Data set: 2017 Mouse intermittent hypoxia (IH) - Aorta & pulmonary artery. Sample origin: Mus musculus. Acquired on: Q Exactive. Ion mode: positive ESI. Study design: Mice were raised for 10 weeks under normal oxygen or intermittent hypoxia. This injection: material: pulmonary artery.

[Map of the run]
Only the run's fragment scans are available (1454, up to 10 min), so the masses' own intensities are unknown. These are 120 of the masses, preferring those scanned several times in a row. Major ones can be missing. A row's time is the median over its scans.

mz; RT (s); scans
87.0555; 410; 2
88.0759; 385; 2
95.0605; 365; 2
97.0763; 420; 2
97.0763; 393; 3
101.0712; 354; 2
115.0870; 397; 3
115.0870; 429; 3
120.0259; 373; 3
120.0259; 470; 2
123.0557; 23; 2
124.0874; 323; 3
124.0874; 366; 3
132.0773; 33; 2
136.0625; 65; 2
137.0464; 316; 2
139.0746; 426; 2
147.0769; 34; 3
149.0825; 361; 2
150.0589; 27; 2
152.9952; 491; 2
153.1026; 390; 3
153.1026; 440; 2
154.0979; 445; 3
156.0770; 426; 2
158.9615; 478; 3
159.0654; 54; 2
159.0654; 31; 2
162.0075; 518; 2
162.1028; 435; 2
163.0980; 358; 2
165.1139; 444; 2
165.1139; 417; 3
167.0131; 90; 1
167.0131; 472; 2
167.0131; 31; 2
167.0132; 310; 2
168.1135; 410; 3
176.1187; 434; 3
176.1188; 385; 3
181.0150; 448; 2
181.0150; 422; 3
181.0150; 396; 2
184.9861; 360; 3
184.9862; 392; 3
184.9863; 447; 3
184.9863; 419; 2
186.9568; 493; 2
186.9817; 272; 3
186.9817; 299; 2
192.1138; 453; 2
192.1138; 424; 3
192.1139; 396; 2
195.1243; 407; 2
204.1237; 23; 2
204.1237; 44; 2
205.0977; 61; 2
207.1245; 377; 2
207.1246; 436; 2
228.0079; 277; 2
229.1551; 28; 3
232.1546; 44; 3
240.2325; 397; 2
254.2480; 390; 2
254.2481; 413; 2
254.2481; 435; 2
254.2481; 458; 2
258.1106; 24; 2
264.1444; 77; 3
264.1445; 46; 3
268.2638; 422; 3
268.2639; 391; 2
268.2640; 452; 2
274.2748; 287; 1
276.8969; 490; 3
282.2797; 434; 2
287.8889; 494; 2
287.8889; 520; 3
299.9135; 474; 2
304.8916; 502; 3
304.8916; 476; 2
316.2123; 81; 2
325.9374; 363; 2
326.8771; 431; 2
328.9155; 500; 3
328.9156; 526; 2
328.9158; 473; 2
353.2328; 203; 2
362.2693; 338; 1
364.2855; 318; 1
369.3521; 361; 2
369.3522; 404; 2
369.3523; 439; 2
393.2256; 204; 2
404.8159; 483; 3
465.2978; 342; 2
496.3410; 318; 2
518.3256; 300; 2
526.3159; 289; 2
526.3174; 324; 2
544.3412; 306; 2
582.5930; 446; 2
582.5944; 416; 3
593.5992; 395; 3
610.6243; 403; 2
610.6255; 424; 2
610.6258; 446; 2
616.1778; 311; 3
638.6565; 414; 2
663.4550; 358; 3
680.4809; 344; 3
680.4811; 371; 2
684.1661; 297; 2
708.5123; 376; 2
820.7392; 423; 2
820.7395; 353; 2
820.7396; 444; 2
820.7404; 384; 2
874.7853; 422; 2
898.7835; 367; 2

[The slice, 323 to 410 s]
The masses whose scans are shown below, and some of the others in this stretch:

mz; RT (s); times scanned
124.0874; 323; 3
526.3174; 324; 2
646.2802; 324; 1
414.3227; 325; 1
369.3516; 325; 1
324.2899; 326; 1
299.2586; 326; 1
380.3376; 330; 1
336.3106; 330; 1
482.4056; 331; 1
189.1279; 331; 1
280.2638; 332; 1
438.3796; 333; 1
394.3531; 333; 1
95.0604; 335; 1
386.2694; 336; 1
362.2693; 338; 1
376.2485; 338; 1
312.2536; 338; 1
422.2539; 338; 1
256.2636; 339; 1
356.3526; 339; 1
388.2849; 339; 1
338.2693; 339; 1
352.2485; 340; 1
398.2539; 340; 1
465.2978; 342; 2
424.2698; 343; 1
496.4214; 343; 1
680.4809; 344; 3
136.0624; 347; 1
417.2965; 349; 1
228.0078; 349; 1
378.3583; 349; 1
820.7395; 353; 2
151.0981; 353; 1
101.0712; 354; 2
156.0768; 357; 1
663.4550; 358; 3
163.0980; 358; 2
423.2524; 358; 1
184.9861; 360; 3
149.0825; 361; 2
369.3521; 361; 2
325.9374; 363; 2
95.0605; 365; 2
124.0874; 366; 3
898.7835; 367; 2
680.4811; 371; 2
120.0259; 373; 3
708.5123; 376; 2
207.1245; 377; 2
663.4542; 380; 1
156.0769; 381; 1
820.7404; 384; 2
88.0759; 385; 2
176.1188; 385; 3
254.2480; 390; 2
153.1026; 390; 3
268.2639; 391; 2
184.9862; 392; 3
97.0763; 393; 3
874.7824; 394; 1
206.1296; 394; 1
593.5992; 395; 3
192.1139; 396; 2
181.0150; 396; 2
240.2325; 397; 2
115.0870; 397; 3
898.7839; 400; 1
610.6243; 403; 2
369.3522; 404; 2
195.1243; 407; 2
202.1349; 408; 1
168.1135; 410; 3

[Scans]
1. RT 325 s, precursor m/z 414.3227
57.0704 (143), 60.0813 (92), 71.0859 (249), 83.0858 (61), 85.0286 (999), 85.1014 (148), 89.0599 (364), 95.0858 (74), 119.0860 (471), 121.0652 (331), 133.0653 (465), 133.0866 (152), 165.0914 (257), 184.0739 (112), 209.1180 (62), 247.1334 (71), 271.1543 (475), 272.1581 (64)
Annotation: CAR 16:1;O, C23H43NO5, [M+H]+; acylcarnitine by its class-specific fragments. The places of the oxygens and of any double bond are not determined.
Peak assignments:
  271.1543 C14H23O5+
  209.1180 C12H17O3+
  165.0914 C10H13O2+
  133.0653 C9H9O+
  121.0652 C8H9O+
  119.0860 C9H11+
  95.0858 C7H11+
  85.1014 C6H13+
  85.0286 C4H5O2+
  83.0858 C6H11+
  71.0859 C5H11+
  60.0813 C3H10N+
  57.0704 C4H9+

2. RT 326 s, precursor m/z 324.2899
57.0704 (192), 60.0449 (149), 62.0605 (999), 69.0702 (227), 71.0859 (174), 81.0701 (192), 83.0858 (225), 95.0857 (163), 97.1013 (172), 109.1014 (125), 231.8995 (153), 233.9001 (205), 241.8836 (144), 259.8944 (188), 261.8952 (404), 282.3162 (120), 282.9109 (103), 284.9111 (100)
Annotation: Fragments are those of a N-acylethanolamine. Mass fits NAE 18:2, C20H37NO2, as [M+H]+. Double-bond position and branching are not determined.
Peak assignments:
  109.1014 C8H13+
  97.1013 C7H13+
  95.0857 C7H11+
  83.0858 C6H11+
  81.0701 C6H9+
  71.0859 C5H11+
  69.0702 C5H9+
  62.0605 C2H8NO+
  60.0449 C2H6NO+
  57.0704 C4H9+

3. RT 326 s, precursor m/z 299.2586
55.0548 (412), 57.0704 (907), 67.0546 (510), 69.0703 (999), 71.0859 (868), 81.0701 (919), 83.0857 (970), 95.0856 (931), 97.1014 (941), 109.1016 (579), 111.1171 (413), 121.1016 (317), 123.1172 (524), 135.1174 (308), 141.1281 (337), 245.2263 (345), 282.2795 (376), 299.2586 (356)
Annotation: Composition C18H35O3+; not identified further. (p = 1.00).
Peak assignments:
  299.2586 C18H35O3+ precursor
  245.2263 C18H29+
  141.1281 C9H17O+
  135.1174 C10H15+
  123.1172 C9H15+
  121.1016 C9H13+
  111.1171 C8H15+
  109.1016 C8H13+
  97.1014 C7H13+
  95.0856 C7H11+
  83.0857 C6H11+
  81.0701 C6H9+
  71.0859 C5H11+
  69.0703 C5H9+
  67.0546 C5H7+
  57.0704 C4H9+
  55.0548 C4H7+

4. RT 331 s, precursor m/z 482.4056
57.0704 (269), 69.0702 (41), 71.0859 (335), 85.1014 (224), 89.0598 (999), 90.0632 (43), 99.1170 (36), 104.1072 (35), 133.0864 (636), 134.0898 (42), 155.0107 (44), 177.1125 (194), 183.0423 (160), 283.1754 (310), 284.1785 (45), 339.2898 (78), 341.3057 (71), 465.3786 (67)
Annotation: C25H56NO7+; most likely C25H52O7 as [M+NH4]+. No structure assigned. (p = 0.98).
Peak assignments:
  465.3786 C25H53O7+
  283.1754 C12H27O7+
  85.1014 C6H13+
  71.0859 C5H11+
  69.0702 C5H9+
  57.0704 C4H9+

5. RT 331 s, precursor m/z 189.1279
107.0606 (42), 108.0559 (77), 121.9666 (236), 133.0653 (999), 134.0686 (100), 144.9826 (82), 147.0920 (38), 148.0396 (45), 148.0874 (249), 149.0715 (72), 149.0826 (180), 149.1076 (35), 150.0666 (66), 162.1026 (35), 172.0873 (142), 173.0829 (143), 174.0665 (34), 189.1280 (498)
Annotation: Tentative composition C13H17O+. (p = 0.54).
Peak assignments:
  189.1280 C13H17O+ precursor
  133.0653 C9H9O+

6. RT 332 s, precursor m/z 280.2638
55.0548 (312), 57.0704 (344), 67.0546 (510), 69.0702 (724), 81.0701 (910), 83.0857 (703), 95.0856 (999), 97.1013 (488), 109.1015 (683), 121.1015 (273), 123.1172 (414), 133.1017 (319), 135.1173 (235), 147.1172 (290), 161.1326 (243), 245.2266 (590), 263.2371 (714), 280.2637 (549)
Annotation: Composition C18H34NO+; not identified further. May be an in-source fragment. (p = 1.00).
Peak assignments:
  280.2637 C18H34NO+ precursor
  263.2371 C18H31O+
  245.2266 C18H29+
  147.1172 C11H15+
  135.1173 C10H15+
  133.1017 C10H13+
  123.1172 C9H15+
  121.1015 C9H13+
  109.1015 C8H13+
  97.1013 C7H13+
  95.0856 C7H11+
  83.0857 C6H11+
  81.0701 C6H9+
  69.0702 C5H9+
  67.0546 C5H7+
  57.0704 C4H9+
  55.0548 C4H7+

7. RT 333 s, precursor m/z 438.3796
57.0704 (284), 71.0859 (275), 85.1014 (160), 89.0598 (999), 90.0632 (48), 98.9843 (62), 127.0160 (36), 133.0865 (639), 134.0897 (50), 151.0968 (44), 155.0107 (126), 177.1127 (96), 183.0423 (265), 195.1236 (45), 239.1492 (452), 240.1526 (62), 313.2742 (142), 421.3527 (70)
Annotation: C23H52NO6+; most likely C23H48O6 as [M+NH4]+. No structure assigned. (p = 0.96).
Peak assignments:
  421.3527 C23H49O6+
  239.1492 C10H23O6+
  195.1236 C8H19O5+
  151.0968 C6H15O4+
  85.1014 C6H13+
  71.0859 C5H11+
  57.0704 C4H9+

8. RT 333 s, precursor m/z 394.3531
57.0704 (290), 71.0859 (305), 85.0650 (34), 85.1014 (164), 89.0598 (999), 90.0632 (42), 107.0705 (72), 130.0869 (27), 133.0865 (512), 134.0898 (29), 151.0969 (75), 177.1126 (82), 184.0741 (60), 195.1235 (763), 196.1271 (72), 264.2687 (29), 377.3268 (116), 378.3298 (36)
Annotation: C21H48NO5+; most likely C21H44O5 as [M+NH4]+. No structure assigned. (p = 0.99).
Peak assignments:
  377.3268 C21H45O5+
  195.1235 C8H19O5+
  151.0969 C6H15O4+
  107.0705 C4H11O3+
  85.1014 C6H13+
  71.0859 C5H11+
  57.0704 C4H9+

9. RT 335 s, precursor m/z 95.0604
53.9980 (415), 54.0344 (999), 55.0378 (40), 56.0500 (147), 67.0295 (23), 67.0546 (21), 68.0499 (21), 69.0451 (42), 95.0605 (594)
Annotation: Composition C5H7N2+; not identified further. (p = 1.00).
Peak assignments:
  95.0605 C5H7N2+ precursor
  69.0451 C3H5N2+
  56.0500 C3H6N+
  54.0344 C3H4N+

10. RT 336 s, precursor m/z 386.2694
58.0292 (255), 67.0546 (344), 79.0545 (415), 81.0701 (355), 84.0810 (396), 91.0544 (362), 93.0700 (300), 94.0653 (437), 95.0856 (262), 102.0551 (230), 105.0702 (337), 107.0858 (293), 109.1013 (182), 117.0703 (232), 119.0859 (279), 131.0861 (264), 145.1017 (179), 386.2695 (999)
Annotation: Composition C24H36NO3+; not identified further. (p = 0.98).
Peak assignments:
  386.2695 C24H36NO3+ precursor
  145.1017 C11H13+
  131.0861 C10H11+
  119.0859 C9H11+
  117.0703 C9H9+
  109.1013 C8H13+
  107.0858 C8H11+
  105.0702 C8H9+
  102.0551 C4H8NO2+
  95.0856 C7H11+
  94.0653 C6H8N+
  93.0700 C7H9+
  91.0544 C7H7+
  84.0810 C5H10N+
  81.0701 C6H9+
  79.0545 C6H7+
  67.0546 C5H7+
  58.0292 C2H4NO+

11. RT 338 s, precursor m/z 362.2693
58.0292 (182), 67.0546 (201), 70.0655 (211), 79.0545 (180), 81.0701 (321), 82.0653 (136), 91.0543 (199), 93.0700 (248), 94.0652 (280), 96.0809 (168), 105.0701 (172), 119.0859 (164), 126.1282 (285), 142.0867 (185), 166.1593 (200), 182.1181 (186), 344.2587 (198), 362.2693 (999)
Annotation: Composition C22H36NO3+; not identified further. (p = 0.98).
Peak assignments:
  362.2693 C22H36NO3+ precursor
  344.2587 C22H34NO2+
  182.1181 C10H16NO2+
  166.1593 C11H20N+
  142.0867 C7H12NO2+
  126.1282 C8H16N+
  119.0859 C9H11+
  105.0701 C8H9+
  96.0809 C6H10N+
  94.0652 C6H8N+
  93.0700 C7H9+
  91.0543 C7H7+
  82.0653 C5H8N+
  81.0701 C6H9+
  79.0545 C6H7+
  70.0655 C4H8N+
  67.0546 C5H7+
  58.0292 C2H4NO+

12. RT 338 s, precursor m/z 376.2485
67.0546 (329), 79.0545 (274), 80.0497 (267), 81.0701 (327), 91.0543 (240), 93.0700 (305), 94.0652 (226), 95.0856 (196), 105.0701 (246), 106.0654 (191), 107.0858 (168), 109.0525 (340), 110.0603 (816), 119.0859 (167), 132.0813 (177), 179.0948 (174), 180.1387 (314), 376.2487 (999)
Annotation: Composition C22H34NO4+; not identified further. (p = 0.99).
Peak assignments:
  376.2487 C22H34NO4+ precursor
  180.1387 C11H18NO+
  179.0948 C10H13NO2+•
  132.0813 C9H10N+
  119.0859 C9H11+
  110.0603 C6H8NO+
  109.0525 C6H7NO+•
  107.0858 C8H11+
  106.0654 C7H8N+
  105.0701 C8H9+
  95.0856 C7H11+
  94.0652 C6H8N+
  93.0700 C7H9+
  91.0543 C7H7+
  81.0701 C6H9+
  80.0497 C5H6N+
  79.0545 C6H7+
  67.0546 C5H7+

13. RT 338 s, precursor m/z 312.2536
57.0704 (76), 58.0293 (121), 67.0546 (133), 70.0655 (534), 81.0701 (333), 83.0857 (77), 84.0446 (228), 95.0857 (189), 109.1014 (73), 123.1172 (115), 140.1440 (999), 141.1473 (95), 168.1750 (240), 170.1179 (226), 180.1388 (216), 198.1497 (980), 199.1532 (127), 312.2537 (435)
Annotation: Tentative composition C18H34NO3+. (p = 0.71).
Peak assignments:
  312.2537 C18H34NO3+ precursor
  198.1497 C11H20NO2+
  180.1388 C11H18NO+
  170.1179 C9H16NO2+
  168.1750 C11H22N+
  140.1440 C9H18N+
  123.1172 C9H15+
  109.1014 C8H13+
  95.0857 C7H11+
  84.0446 C4H6NO+
  83.0857 C6H11+
  81.0701 C6H9+
  70.0655 C4H8N+
  67.0546 C5H7+
  58.0293 C2H4NO+
  57.0704 C4H9+

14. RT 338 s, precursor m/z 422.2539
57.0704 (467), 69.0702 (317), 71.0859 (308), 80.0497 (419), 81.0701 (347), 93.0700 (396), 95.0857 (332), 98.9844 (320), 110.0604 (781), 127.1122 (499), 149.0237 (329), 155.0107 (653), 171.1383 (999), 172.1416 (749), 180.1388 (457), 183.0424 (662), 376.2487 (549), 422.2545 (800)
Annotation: Composition C23H36NO6+; not identified further. (p = 0.93).
Peak assignments:
  422.2545 C23H36NO6+ precursor
  376.2487 C22H34NO4+
  180.1388 C11H18NO+
  171.1383 C10H19O2+
  149.0237 C8H5O3+
  127.1122 C8H15O+
  110.0604 C6H8NO+
  95.0857 C7H11+
  93.0700 C7H9+
  81.0701 C6H9+
  80.0497 C5H6N+
  71.0859 C5H11+
  69.0702 C5H9+
  57.0704 C4H9+

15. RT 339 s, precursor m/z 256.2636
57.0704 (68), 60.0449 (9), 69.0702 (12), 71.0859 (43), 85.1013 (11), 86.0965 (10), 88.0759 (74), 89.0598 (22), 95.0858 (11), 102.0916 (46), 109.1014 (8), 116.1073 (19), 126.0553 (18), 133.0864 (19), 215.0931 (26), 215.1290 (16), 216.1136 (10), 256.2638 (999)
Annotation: C16H34NO+; most likely C16H33NO as [M+H]+. No structure assigned. (p = 0.90).
Peak assignments:
  256.2638 C16H34NO+ precursor
  116.1073 C6H14NO+
  109.1014 C8H13+
  102.0916 C5H12NO+
  95.0858 C7H11+
  88.0759 C4H10NO+
  86.0965 C5H12N+
  85.1013 C6H13+
  71.0859 C5H11+
  69.0702 C5H9+
  60.0449 C2H6NO+
  57.0704 C4H9+
Possible structures for C16H33NO [M+H]+ (probability):
  Palmitamide, CCCCCCCCCCCCCCCC(N)=O, p=0.28
  none of these, p=0.72

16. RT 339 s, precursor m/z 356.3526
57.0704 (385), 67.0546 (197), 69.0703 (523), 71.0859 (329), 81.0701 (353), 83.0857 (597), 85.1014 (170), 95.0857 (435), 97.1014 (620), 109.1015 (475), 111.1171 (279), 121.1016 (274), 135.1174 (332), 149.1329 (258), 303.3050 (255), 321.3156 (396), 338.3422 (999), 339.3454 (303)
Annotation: C22H46NO2+; most likely C22H45NO2 as [M+H]+. No structure assigned. (p = 0.93).
Peak assignments:
  338.3422 C22H44NO+
  321.3156 C22H41O+
  303.3050 C22H39+
  149.1329 C11H17+
  135.1174 C10H15+
  121.1016 C9H13+
  111.1171 C8H15+
  109.1015 C8H13+
  97.1014 C7H13+
  95.0857 C7H11+
  85.1014 C6H13+
  83.0857 C6H11+
  81.0701 C6H9+
  71.0859 C5H11+
  69.0703 C5H9+
  67.0546 C5H7+
  57.0704 C4H9+

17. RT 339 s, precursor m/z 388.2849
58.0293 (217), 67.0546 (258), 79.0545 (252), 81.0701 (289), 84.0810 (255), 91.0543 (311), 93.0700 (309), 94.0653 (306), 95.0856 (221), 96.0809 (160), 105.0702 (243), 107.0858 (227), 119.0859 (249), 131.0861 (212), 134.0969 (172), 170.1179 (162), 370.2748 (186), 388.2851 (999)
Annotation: Composition C24H38NO3+; not identified further. (p = 0.99).
Peak assignments:
  388.2851 C24H38NO3+ precursor
  370.2748 C24H36NO2+
  170.1179 C9H16NO2+
  134.0969 C9H12N+
  131.0861 C10H11+
  119.0859 C9H11+
  107.0858 C8H11+
  105.0702 C8H9+
  96.0809 C6H10N+
  95.0856 C7H11+
  94.0653 C6H8N+
  93.0700 C7H9+
  91.0543 C7H7+
  84.0810 C5H10N+
  81.0701 C6H9+
  79.0545 C6H7+
  67.0546 C5H7+
  58.0293 C2H4NO+

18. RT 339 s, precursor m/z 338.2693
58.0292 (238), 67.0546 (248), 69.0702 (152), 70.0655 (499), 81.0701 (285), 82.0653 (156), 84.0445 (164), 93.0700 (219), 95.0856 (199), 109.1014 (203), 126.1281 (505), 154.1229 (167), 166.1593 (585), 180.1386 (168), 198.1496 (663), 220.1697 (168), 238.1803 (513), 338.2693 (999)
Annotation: Composition C20H36NO3+; not identified further. (p = 0.97).
Peak assignments:
  338.2693 C20H36NO3+ precursor
  238.1803 C14H24NO2+
  220.1697 C14H22NO+
  198.1496 C11H20NO2+
  180.1386 C11H18NO+
  166.1593 C11H20N+
  154.1229 C9H16NO+
  126.1281 C8H16N+
  109.1014 C8H13+
  95.0856 C7H11+
  93.0700 C7H9+
  84.0445 C4H6NO+
  82.0653 C5H8N+
  81.0701 C6H9+
  70.0655 C4H8N+
  69.0702 C5H9+
  67.0546 C5H7+
  58.0292 C2H4NO+

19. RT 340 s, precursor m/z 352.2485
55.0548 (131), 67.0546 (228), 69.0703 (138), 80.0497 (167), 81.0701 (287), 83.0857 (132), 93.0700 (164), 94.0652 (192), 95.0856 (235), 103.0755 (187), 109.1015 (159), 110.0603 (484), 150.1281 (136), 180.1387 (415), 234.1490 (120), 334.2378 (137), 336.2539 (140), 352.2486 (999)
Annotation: Composition C20H34NO4+; not identified further. (p = 0.99).
Peak assignments:
  352.2486 C20H34NO4+ precursor
  334.2378 C20H32NO3+
  234.1490 C14H20NO2+
  180.1387 C11H18NO+
  150.1281 C10H16N+
  110.0603 C6H8NO+
  109.1015 C8H13+
  103.0755 C5H11O2+
  95.0856 C7H11+
  94.0652 C6H8N+
  93.0700 C7H9+
  83.0857 C6H11+
  81.0701 C6H9+
  80.0497 C5H6N+
  69.0703 C5H9+
  67.0546 C5H7+
  55.0548 C4H7+

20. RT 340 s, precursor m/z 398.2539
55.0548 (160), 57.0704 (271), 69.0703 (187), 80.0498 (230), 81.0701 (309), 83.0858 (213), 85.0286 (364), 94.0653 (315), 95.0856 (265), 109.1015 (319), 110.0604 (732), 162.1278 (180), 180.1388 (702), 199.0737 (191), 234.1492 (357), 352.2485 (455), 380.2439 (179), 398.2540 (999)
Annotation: Composition C21H36NO6+; not identified further. (p = 0.97).
Peak assignments:
  398.2540 C21H36NO6+ precursor
  380.2439 C21H34NO5+
  352.2485 C20H34NO4+
  234.1492 C14H20NO2+
  180.1388 C11H18NO+
  162.1278 C11H16N+
  110.0604 C6H8NO+
  109.1015 C8H13+
  95.0856 C7H11+
  94.0653 C6H8N+
  85.0286 C4H5O2+
  83.0858 C6H11+
  81.0701 C6H9+
  80.0498 C5H6N+
  69.0703 C5H9+
  57.0704 C4H9+
  55.0548 C4H7+

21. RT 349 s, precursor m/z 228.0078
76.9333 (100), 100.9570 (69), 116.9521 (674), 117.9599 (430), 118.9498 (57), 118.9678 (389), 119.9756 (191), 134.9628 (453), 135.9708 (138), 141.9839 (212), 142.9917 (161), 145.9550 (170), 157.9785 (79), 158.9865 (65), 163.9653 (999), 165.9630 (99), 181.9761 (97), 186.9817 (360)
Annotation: Reads as inorganic or metal-containing ion. (p = 0.80)

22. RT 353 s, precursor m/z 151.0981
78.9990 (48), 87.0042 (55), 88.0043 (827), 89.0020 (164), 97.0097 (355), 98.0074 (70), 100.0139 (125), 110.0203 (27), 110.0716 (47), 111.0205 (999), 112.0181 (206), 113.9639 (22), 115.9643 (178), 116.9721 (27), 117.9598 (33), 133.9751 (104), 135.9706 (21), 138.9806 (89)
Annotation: Tentative composition C7H11N4+. This spectrum alone may not be enough to confirm it. Much of the strong signal is not assigned to this ion.

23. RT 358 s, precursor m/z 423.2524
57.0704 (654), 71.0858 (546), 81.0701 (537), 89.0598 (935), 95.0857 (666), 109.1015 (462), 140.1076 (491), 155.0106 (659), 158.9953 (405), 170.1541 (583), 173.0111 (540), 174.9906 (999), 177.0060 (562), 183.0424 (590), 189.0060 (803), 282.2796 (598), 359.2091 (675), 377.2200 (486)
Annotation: By mass alone: 170.1541 C10H20NO+, 140.1076 C8H14NO+, 109.1015 C8H13+, 95.0857 C7H11+, 89.0598 C4H9O2+, 81.0701 C6H9+, 71.0858 C5H11+, 57.0704 C4H9+. No formula scored well. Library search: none.

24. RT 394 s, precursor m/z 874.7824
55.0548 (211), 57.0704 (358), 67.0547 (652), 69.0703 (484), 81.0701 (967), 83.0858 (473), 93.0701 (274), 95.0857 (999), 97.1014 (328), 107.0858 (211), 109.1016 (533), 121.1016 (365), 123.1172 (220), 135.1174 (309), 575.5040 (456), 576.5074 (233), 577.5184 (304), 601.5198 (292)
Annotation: By mass alone: 135.1174 C10H15+, 123.1172 C9H15+, 121.1016 C9H13+, 109.1016 C8H13+, 107.0858 C8H11+, 97.1014 C7H13+, 95.0857 C7H11+, 93.0701 C7H9+, 83.0858 C6H11+, 81.0701 C6H9+, 69.0703 C5H9+, 67.0547 C5H7+, 57.0704 C4H9+, 55.0548 C4H7+. No formula scored well. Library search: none.

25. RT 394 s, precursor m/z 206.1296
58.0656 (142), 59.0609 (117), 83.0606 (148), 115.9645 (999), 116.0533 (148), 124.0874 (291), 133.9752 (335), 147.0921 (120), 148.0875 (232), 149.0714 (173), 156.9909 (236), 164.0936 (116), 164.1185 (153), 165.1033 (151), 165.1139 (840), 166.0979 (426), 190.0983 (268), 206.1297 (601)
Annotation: Precursor loses C2H2O to 164.1185. By mass alone: 166.0979 C8H12N3O+, 165.1139 C8H13N4+, 164.1185 C9H14N3+, 164.0936 C7H10N5+, 148.0875 C8H10N3+, 147.0921 C9H11N2+, 124.0874 C6H10N3+, 83.0606 C4H7N2+, 59.0609 C2H7N2+, 58.0656 C3H8N+. No formula scored well. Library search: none.

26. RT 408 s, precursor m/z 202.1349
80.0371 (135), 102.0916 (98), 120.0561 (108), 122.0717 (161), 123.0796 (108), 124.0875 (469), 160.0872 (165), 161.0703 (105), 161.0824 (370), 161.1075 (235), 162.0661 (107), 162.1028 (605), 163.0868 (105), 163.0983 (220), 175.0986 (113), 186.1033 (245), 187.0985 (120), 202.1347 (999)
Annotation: Tentative composition C12H16N3+. (p = 0.89).
Peak assignments:
  202.1347 C12H16N3+ precursor
  186.1033 C11H12N3+
  162.1028 C9H12N3+
  161.1075 C10H13N2+
  160.0872 C9H10N3+
  124.0875 C6H10N3+
  123.0796 C6H9N3+•
  122.0717 C6H8N3+
  120.0561 C6H6N3+
  80.0371 C4H4N2+•

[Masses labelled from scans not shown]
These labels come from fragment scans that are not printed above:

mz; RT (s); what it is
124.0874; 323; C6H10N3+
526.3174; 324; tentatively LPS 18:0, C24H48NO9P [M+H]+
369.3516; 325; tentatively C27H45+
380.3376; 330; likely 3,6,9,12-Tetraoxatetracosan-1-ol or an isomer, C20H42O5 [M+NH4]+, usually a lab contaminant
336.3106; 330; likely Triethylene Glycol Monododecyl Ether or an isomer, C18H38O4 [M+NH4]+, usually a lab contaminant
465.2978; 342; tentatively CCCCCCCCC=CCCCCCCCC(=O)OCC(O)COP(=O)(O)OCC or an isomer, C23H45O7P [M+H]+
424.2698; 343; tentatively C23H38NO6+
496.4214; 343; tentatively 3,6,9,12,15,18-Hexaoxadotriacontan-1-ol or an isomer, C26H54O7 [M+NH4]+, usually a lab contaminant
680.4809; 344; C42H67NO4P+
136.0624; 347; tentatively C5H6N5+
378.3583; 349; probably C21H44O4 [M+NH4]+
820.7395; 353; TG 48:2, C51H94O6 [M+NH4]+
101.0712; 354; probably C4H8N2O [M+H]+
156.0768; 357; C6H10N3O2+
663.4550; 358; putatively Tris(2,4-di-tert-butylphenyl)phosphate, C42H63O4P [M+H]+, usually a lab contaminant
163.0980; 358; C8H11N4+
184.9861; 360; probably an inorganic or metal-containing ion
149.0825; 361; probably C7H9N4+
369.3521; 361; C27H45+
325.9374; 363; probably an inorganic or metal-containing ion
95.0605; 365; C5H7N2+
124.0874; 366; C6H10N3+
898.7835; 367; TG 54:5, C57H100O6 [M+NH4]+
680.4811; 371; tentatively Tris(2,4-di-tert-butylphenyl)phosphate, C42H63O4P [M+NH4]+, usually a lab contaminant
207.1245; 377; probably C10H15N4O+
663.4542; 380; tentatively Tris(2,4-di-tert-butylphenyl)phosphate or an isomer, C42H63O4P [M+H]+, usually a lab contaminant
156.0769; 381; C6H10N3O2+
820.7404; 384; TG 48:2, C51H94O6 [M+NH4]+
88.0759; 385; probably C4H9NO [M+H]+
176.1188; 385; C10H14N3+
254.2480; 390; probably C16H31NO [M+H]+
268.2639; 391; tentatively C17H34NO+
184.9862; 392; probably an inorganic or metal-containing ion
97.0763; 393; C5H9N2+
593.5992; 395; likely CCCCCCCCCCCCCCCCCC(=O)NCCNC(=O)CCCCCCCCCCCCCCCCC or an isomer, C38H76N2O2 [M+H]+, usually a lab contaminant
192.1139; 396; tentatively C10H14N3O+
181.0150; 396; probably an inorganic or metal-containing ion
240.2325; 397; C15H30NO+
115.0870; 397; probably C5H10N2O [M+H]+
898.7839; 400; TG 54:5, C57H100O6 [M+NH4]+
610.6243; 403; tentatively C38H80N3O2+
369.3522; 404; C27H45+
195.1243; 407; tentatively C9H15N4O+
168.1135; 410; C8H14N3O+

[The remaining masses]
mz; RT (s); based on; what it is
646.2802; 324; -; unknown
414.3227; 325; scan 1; CAR 16:1;O, C23H43NO5 [M+H]+
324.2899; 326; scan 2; NAE 18:2, C20H37NO2 [M+H]+
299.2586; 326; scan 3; C18H35O3+
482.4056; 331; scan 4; probably C25H52O7 [M+NH4]+
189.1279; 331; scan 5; tentatively C13H17O+
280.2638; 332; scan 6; C18H34NO+
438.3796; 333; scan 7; probably C23H48O6 [M+NH4]+
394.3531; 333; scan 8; probably C21H44O5 [M+NH4]+
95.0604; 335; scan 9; C5H7N2+
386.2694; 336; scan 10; C24H36NO3+
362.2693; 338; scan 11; C22H36NO3+
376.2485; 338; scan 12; C22H34NO4+
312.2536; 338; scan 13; tentatively C18H34NO3+
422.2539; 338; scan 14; C23H36NO6+
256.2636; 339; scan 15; probably C16H33NO [M+H]+
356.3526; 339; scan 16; probably C22H45NO2 [M+H]+
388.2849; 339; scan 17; C24H38NO3+
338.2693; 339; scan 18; C20H36NO3+
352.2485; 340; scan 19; C20H34NO4+
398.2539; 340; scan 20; C21H36NO6+
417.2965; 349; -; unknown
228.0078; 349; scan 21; probably an inorganic or metal-containing ion
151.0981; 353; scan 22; tentatively C7H11N4+ (the spectrum may be mixed)
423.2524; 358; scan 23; unknown
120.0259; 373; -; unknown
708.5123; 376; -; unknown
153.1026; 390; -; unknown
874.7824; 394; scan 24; unknown
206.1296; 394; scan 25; unknown
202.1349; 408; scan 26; tentatively C12H16N3+